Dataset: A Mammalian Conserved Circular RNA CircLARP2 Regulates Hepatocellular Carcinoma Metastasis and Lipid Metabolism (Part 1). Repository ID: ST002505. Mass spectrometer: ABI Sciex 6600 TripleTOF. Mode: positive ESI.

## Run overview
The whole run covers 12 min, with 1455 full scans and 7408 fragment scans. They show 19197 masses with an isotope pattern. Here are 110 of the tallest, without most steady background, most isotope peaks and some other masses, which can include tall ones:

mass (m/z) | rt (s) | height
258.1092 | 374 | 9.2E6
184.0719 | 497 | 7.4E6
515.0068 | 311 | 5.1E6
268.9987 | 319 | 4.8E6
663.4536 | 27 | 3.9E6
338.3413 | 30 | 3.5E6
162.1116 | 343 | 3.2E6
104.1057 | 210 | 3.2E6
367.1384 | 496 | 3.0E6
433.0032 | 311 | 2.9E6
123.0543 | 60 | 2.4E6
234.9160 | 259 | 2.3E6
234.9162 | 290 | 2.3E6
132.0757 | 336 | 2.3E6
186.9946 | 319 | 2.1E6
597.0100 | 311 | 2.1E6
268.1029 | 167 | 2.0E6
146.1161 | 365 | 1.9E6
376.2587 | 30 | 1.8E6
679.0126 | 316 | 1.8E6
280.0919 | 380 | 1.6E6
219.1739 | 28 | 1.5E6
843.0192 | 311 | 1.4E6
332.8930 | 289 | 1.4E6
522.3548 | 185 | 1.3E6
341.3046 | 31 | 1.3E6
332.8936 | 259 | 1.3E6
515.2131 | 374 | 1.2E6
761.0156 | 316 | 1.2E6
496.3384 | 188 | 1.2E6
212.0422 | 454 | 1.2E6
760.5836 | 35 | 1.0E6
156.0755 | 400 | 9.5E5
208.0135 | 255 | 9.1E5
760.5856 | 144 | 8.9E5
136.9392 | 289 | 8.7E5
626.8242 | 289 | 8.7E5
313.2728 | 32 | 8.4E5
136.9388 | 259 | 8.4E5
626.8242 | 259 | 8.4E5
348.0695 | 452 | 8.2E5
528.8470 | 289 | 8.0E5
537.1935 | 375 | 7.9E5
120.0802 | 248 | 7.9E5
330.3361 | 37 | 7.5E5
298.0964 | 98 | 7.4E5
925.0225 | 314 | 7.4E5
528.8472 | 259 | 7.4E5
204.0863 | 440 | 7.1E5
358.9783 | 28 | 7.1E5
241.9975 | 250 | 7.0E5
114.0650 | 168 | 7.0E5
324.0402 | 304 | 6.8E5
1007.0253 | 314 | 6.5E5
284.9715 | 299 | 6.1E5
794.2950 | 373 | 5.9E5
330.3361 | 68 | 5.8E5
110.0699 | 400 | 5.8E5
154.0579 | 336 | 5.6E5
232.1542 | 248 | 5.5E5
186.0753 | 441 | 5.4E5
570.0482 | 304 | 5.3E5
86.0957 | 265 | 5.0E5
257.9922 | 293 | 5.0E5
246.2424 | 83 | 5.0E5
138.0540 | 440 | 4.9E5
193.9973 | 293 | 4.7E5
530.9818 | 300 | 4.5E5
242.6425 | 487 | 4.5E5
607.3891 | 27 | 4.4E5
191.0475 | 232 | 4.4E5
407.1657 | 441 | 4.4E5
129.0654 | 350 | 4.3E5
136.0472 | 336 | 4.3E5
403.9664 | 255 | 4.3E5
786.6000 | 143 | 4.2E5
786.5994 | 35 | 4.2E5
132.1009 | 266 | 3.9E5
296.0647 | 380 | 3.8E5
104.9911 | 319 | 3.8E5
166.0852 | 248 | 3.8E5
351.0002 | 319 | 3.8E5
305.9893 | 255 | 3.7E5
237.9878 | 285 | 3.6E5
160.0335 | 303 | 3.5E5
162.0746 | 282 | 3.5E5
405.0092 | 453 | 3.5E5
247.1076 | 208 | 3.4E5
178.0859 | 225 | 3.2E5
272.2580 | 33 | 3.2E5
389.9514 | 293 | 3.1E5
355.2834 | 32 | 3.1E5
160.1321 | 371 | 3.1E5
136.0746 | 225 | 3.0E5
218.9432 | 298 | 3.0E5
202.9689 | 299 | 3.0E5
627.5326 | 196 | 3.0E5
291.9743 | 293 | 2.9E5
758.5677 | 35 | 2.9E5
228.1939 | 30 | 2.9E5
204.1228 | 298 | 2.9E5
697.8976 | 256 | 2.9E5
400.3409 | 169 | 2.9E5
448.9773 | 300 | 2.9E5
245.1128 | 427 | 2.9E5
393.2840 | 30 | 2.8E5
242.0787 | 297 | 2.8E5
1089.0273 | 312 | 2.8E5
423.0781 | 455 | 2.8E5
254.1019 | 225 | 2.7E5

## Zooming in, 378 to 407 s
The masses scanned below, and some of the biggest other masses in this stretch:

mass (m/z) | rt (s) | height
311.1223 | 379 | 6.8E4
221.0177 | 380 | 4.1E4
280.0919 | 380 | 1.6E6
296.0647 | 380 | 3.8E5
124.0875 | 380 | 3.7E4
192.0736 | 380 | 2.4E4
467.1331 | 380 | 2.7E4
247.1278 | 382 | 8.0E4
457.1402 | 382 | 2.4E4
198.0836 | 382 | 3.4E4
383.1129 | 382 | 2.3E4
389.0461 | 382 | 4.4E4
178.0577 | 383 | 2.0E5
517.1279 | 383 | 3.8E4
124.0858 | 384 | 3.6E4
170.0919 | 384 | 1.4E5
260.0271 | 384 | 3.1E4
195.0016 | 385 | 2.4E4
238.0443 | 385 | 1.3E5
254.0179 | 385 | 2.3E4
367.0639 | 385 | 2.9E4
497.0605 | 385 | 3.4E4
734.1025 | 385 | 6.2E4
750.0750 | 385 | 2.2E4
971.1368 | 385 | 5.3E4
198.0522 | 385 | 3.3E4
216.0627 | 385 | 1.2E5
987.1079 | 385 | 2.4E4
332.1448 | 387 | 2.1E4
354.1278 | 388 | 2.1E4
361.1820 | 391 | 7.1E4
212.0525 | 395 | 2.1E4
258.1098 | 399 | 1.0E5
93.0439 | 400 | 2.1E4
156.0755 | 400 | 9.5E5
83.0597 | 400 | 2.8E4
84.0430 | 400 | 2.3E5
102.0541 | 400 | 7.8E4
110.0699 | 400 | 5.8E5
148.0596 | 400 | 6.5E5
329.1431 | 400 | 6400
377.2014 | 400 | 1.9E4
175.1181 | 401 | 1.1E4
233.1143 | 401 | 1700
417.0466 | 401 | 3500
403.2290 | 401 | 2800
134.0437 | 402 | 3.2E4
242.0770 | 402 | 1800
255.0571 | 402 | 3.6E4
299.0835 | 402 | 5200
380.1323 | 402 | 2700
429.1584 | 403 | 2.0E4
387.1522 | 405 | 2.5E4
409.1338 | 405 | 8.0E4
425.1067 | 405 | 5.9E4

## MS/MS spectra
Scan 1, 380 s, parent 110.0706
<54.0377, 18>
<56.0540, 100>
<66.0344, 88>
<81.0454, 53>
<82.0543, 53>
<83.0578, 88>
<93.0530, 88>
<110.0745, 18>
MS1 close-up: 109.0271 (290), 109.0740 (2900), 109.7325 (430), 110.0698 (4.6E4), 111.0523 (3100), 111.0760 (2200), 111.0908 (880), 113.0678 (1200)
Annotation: The ion is C5H8N3+. A better scan would help confirm this. Some main peaks are unassigned, so the spectrum may be mixed.

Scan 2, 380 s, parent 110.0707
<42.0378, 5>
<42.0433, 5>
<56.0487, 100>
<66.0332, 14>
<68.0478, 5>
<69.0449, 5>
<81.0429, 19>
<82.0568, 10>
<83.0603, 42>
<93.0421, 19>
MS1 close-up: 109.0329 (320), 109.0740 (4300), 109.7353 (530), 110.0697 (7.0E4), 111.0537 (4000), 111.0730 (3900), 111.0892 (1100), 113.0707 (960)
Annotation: The ion is C5H8N3+. May be an in-source fragment.
Assigned peaks:
83.0603 C4H7N2+ loss of HCN
69.0449 C3H5N2+ loss of C2H3N
66.0332 C4H4N+ loss of CH4N2
56.0487 C3H6N+ loss of C2H2N2

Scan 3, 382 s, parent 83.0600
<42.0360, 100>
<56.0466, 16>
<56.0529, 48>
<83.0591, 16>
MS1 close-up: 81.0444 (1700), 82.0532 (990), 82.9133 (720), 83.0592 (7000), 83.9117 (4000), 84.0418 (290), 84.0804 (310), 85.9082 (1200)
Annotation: Elutes with scan 2, whose fragments include this mass, so it may be a piece formed before the scan. Going by this scan only: The ion is C4H7N2+. Some main peaks are unassigned, so the spectrum may be mixed.

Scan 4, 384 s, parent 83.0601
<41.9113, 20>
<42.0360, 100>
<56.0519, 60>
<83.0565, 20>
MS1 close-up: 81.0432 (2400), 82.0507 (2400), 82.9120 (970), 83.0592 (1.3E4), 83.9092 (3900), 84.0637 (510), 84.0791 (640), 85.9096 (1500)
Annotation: Comes out with scan 2, which has this ion among its fragments, so it may be a piece formed before the scan. From this scan alone: Ion formula probably C4H7N2+. Some main peaks are unassigned, so the spectrum may be mixed.

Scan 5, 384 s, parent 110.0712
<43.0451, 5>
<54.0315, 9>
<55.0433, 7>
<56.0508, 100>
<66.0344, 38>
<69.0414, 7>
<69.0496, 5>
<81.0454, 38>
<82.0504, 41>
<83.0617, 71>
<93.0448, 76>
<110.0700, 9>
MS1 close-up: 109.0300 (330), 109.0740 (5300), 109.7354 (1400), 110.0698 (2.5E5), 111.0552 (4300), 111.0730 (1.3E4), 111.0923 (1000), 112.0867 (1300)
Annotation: C5H8N3+; most likely C5H7N3 as [M+H]+. No structure assigned.
Assigned peaks:
110.0700 C5H8N3+ (precursor)
93.0448 C5H5N2+ loss of NH3
81.0454 C4H5N2+ loss of CH3N
66.0344 C4H4N+ loss of CH4N2
56.0508 C3H6N+ loss of C2H2N2

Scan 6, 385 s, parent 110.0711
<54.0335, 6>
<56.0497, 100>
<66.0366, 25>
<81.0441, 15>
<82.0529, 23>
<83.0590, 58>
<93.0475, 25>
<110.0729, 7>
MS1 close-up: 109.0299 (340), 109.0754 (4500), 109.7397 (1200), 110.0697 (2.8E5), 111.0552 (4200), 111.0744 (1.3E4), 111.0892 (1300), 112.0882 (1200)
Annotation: The ion is C5H8N3+.
Assigned peaks:
83.0590 C4H7N2+ loss of HCN
81.0441 C4H5N2+ loss of CH3N
56.0497 C3H6N+ loss of C2H2N2
54.0335 C3H4N+ loss of C2H4N2

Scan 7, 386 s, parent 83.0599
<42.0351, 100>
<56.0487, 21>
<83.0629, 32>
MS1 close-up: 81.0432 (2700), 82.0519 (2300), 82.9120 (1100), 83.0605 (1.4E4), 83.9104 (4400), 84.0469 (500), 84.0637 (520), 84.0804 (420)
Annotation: Appears at about the same time as scan 2, whose fragments include this mass, so it may be a piece formed before the scan. From this scan alone: The ion is C4H7N2+. May be an in-source fragment.
Assigned peaks:
56.0487 C3H6N+ loss of HCN
42.0351 C2H4N+ loss of C2H3N

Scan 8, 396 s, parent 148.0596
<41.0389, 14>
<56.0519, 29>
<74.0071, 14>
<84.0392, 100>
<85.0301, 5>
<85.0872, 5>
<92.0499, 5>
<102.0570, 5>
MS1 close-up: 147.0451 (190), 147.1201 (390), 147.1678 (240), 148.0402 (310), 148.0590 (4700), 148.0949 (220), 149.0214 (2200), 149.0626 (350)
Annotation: The ion is C5H10NO4+. A better scan would help confirm this. Some main peaks are unassigned, so the spectrum may be mixed.

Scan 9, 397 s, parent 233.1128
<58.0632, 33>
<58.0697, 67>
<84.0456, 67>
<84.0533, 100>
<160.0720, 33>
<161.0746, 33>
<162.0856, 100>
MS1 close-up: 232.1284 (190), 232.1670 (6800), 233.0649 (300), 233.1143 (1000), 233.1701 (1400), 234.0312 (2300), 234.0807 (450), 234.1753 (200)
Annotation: Ion formula probably C9H17N2O5+. A better scan would help confirm this. The spectrum may be mixed.

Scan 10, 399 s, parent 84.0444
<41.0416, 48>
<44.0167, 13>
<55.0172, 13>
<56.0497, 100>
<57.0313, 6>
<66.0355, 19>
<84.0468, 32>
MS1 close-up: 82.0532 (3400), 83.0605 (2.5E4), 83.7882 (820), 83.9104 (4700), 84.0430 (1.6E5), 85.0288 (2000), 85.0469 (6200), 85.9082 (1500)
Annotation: The ion is C4H6NO+. May be an in-source fragment.
Assigned peaks:
56.0497 C3H6N+ loss of CO
55.0172 C3H3O+ loss of CH3N

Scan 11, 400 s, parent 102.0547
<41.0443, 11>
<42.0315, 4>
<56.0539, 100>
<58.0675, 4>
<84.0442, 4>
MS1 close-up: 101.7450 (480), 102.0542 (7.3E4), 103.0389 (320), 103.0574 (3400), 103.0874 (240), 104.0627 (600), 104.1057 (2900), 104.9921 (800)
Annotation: The ion is C4H8NO2+. Some main peaks are unassigned, so the spectrum may be mixed.

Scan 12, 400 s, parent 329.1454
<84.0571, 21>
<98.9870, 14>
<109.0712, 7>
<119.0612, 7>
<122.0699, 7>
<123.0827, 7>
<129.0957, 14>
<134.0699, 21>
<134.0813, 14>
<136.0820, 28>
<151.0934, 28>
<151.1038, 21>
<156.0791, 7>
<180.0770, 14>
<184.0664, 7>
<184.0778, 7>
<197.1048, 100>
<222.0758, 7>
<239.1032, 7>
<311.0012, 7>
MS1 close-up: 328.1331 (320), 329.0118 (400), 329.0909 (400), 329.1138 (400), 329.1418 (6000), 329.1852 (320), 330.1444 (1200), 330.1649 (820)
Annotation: Neutral losses: C5H8O4 to 197.1048. Small ions: 134.0813 C5H12NO3+.

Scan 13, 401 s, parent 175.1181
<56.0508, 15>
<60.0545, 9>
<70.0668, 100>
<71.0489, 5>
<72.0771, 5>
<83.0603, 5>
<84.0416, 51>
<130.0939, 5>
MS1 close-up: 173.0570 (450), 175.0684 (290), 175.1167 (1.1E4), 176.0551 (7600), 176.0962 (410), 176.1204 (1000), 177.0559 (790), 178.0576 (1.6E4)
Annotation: The ion is C6H15N4O2+. Some main peaks are unassigned, so the spectrum may be mixed.

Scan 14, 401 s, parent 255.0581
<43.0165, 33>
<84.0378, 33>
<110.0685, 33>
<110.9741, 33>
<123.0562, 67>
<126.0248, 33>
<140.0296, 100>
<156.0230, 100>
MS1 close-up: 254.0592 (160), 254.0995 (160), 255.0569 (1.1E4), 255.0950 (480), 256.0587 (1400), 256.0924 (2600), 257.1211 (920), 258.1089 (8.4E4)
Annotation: Ion formula probably C8H12N2NaO6+. This ion alone may not settle the call.

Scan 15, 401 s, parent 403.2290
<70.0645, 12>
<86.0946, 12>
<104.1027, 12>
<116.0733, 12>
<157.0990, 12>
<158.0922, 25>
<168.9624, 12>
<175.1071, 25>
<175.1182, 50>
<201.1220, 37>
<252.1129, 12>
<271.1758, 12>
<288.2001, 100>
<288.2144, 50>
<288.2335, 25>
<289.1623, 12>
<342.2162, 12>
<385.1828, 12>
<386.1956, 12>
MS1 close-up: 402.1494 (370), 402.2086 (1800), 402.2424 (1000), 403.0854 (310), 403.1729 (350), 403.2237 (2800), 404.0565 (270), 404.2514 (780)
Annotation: C16H31N6O6+; most likely C16H30N6O6 as [M+H]+. No structure assigned. Class: Polypeptides. A better scan would help confirm this.
Assigned peaks:
288.2001 C12H26N5O3+
271.1758 C12H23N4O3+
201.1220 C9H17N2O3+
175.1182 C6H15N4O2+
175.1071 C7H15N2O3+
158.0922 C6H12N3O2+
70.0645 C4H8N+
Candidates for C16H30N6O6 [M+H]+, with the chance of each:
aspartylleucylarginine, CC(C)CC(NC(=O)C(N)CC(=O)O)C(=O)NC(CCCN=C(N)N)C(=O)O, p=16%
Asp-Ile-Arg, CCC(C)C(NC(=O)C(N)CC(=O)O)C(=O)NC(CCCN=C(N)N)C(=O)O, p=7%
not listed, p=77%

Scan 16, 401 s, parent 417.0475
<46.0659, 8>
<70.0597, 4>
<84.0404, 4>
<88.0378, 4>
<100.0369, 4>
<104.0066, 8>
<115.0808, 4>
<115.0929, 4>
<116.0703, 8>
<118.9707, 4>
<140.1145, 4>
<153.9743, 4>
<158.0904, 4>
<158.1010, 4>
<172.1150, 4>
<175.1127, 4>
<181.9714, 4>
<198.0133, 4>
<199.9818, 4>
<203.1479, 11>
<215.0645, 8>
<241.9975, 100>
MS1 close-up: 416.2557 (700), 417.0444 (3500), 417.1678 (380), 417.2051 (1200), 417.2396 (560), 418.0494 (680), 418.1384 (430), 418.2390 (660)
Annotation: Small ions: 116.0703 C5H10NO2+, 46.0659 C2H8N+.

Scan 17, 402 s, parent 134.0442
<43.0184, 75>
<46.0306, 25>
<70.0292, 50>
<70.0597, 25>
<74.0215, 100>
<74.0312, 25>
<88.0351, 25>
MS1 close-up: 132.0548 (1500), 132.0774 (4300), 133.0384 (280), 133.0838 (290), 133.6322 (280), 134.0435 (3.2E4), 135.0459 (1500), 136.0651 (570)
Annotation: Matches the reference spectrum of Aspartic acid. Formula C4H7NO4, ion [M+H]+, structure NC(CC(=O)O)C(=O)O.
Assigned peaks:
70.0292 C3H4NO+ loss of CH2O2 + H2O
43.0184 C2H3O+ loss of C2H5NO3

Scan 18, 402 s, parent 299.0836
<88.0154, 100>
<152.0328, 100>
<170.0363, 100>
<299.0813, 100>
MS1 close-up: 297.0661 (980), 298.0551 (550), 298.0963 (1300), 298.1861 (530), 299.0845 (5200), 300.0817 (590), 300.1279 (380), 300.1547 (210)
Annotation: Likely .gamma.-Glutamyl-L-glutamic Acid, NC(CCC(=O)NC(CCC(=O)O)C(=O)O)C(=O)O (C10H16N2O7, [M+Na]+).
Assigned peaks:
299.0813 C10H16N2NaO7+ (precursor)
88.0154 C4H3NNa+
Candidates for C10H16N2O7 [M+Na]+, with the chance of each:
.gamma.-Glutamyl-L-glutamic Acid, NC(CCC(=O)NC(CCC(=O)O)C(=O)O)C(=O)O, p=71%
not listed, p=29%

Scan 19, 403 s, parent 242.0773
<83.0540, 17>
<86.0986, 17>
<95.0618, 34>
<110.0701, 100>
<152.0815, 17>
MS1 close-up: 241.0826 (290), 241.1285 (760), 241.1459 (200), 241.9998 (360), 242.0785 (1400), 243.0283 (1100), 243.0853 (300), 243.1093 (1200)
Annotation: C9H12N3O5+; most likely C9H11N3O5 as [M+H]+. No structure assigned. A better scan would help confirm this.
Assigned peaks:
152.0815 C7H10N3O+ loss of C2H2O4
110.0701 C5H8N3+
Candidates for C9H11N3O5 [M+H]+, with the chance of each:
O=C(O)CC(=O)NC(Cc1cnc[nH]1)C(=O)O (in silico), p=20%
not listed, p=80%

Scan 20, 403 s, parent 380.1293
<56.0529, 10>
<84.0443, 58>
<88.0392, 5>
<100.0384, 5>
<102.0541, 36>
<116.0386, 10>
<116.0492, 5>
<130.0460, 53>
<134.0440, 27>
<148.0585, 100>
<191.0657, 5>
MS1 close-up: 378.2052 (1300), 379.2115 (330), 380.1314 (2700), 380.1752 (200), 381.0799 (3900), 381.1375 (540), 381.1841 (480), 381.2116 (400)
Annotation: Small ions: 116.0492 C8H6N+, 102.0541 C4H8NO2+, 88.0392 C3H6NO2+, 84.0443 C4H6NO+. Often a marker: 84.0443 (glutamate or glutamine fragment); isomers are possible.

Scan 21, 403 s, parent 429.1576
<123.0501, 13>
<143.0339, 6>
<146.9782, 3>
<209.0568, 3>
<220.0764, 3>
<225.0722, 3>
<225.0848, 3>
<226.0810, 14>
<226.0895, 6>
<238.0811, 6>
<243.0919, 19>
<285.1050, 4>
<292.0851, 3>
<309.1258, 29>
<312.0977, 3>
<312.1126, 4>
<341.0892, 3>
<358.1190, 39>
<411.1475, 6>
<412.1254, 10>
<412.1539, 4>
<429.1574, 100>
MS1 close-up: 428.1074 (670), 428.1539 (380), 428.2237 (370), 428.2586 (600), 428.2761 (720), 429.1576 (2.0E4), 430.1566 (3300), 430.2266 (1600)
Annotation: Ion formula probably C15H26N4NaO9+. This ion alone may not settle the call.
Assigned peaks:
429.1574 C15H26N4NaO9+ (precursor)
411.1475 C15H24N4NaO8+ loss of H2O
358.1190 C12H21N3NaO8+ loss of C3H5NO
243.0919 C5H15N4O7+

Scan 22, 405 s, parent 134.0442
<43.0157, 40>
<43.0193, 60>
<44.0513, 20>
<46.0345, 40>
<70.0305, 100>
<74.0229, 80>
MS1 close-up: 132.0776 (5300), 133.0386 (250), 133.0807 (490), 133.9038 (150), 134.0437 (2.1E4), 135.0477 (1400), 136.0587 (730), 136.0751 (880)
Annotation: The ion is C4H8NO4+. Some main peaks are unassigned, so the spectrum may be mixed.

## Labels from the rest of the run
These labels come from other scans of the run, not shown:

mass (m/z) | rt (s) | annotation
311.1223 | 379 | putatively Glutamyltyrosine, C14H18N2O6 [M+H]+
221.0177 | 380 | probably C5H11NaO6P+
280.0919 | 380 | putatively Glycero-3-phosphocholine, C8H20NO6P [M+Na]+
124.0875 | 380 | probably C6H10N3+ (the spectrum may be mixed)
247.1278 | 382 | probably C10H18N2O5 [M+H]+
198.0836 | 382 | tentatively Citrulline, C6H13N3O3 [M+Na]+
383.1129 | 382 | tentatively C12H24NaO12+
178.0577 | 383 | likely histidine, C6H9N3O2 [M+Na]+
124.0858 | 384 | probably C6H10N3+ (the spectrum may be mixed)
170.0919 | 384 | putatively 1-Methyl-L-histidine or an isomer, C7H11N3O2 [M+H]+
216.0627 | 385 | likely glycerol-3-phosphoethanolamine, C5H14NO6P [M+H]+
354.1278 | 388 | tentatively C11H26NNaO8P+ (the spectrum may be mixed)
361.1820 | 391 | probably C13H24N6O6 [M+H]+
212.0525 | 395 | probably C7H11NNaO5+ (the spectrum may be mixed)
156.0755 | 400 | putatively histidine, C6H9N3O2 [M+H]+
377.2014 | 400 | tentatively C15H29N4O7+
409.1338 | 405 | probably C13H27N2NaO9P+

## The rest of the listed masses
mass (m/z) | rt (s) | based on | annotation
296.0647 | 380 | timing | probably [M+K]+ of the molecule that gives 280.0919 (putatively Glycero-3-phosphocholine)
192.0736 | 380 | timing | probably [M+Na]+ of the molecule that gives 170.0919 (putatively 1-Methyl-L-histidine or an isomer)
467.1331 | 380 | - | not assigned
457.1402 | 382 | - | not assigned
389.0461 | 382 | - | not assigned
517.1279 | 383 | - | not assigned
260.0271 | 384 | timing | probably [M+2Na-H]+ of the molecule that gives 216.0627 (likely glycerol-3-phosphoethanolamine)
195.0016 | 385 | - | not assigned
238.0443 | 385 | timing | probably [M+Na]+ of the molecule that gives 216.0627 (likely glycerol-3-phosphoethanolamine)
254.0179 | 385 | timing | probably [M+K]+ of the molecule that gives 216.0627 (likely glycerol-3-phosphoethanolamine)
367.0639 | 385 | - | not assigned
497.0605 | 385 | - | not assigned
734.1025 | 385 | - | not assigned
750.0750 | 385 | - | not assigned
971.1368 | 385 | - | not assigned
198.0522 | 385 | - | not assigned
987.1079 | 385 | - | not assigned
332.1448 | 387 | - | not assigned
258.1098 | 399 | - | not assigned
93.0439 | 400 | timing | probably [M+H-NH3]+ of the molecule that gives 110.0699 (C5H7N3)
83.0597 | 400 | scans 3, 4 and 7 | probably C4H7N2+ (the spectrum may be mixed)
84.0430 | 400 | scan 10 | probably C4H6NO+
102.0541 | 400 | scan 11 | probably C4H8NO2+ (the spectrum may be mixed)
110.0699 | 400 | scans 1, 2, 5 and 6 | probably C5H7N3 [M+H]+
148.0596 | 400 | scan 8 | probably C5H10NO4+ (the spectrum may be mixed)
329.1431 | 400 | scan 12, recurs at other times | not assigned (perhaps background, or a peak's tail)
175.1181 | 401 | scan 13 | probably C6H15N4O2+ (the spectrum may be mixed)
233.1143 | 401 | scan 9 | tentatively C9H17N2O5+ (the spectrum may be mixed)
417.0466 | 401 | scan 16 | not assigned
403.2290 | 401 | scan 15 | probably C16H30N6O6 [M+H]+
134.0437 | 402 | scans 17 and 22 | putatively Aspartic acid, C4H7NO4 [M+H]+
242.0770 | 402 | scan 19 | probably C9H11N3O5 [M+H]+
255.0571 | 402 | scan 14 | tentatively C8H12N2NaO6+
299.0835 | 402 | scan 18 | likely .gamma.-Glutamyl-L-glutamic Acid, C10H16N2O7 [M+Na]+
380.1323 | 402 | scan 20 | not assigned
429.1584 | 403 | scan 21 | tentatively C15H26N4NaO9+
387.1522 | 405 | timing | probably [M+H]+ of the molecule that gives 409.1338 (C13H27N2O9P)
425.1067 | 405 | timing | probably [M+K]+ of the molecule that gives 409.1338 (C13H27N2O9P)

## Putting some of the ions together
- At 380 s, 2 masses probably come from one molecule, putatively Glycero-3-phosphocholine (C8H20NO6P): 280.0919 [M+Na]+ and 296.0647 [M+K]+.
- At 384 s, 2 masses probably come from one molecule, putatively 1-Methyl-L-histidine or an isomer (C7H11N3O2): 170.0919 [M+H]+ and 192.0736 [M+Na]+.
- At 385 s, 4 masses probably come from one molecule, likely glycerol-3-phosphoethanolamine (C5H14NO6P): 216.0627 [M+H]+, 238.0443 [M+Na]+, 254.0179 [M+K]+ and 260.0271 [M+2Na-H]+.
- At 400 s, 2 masses probably come from one molecule, C5H7N3: 110.0699 [M+H]+ and 93.0439 [M+H-NH3]+.
- At 405 s, 3 masses probably come from one molecule, C13H27N2O9P: 409.1338 [M+Na]+, 387.1522 [M+H]+ and 425.1067 [M+K]+.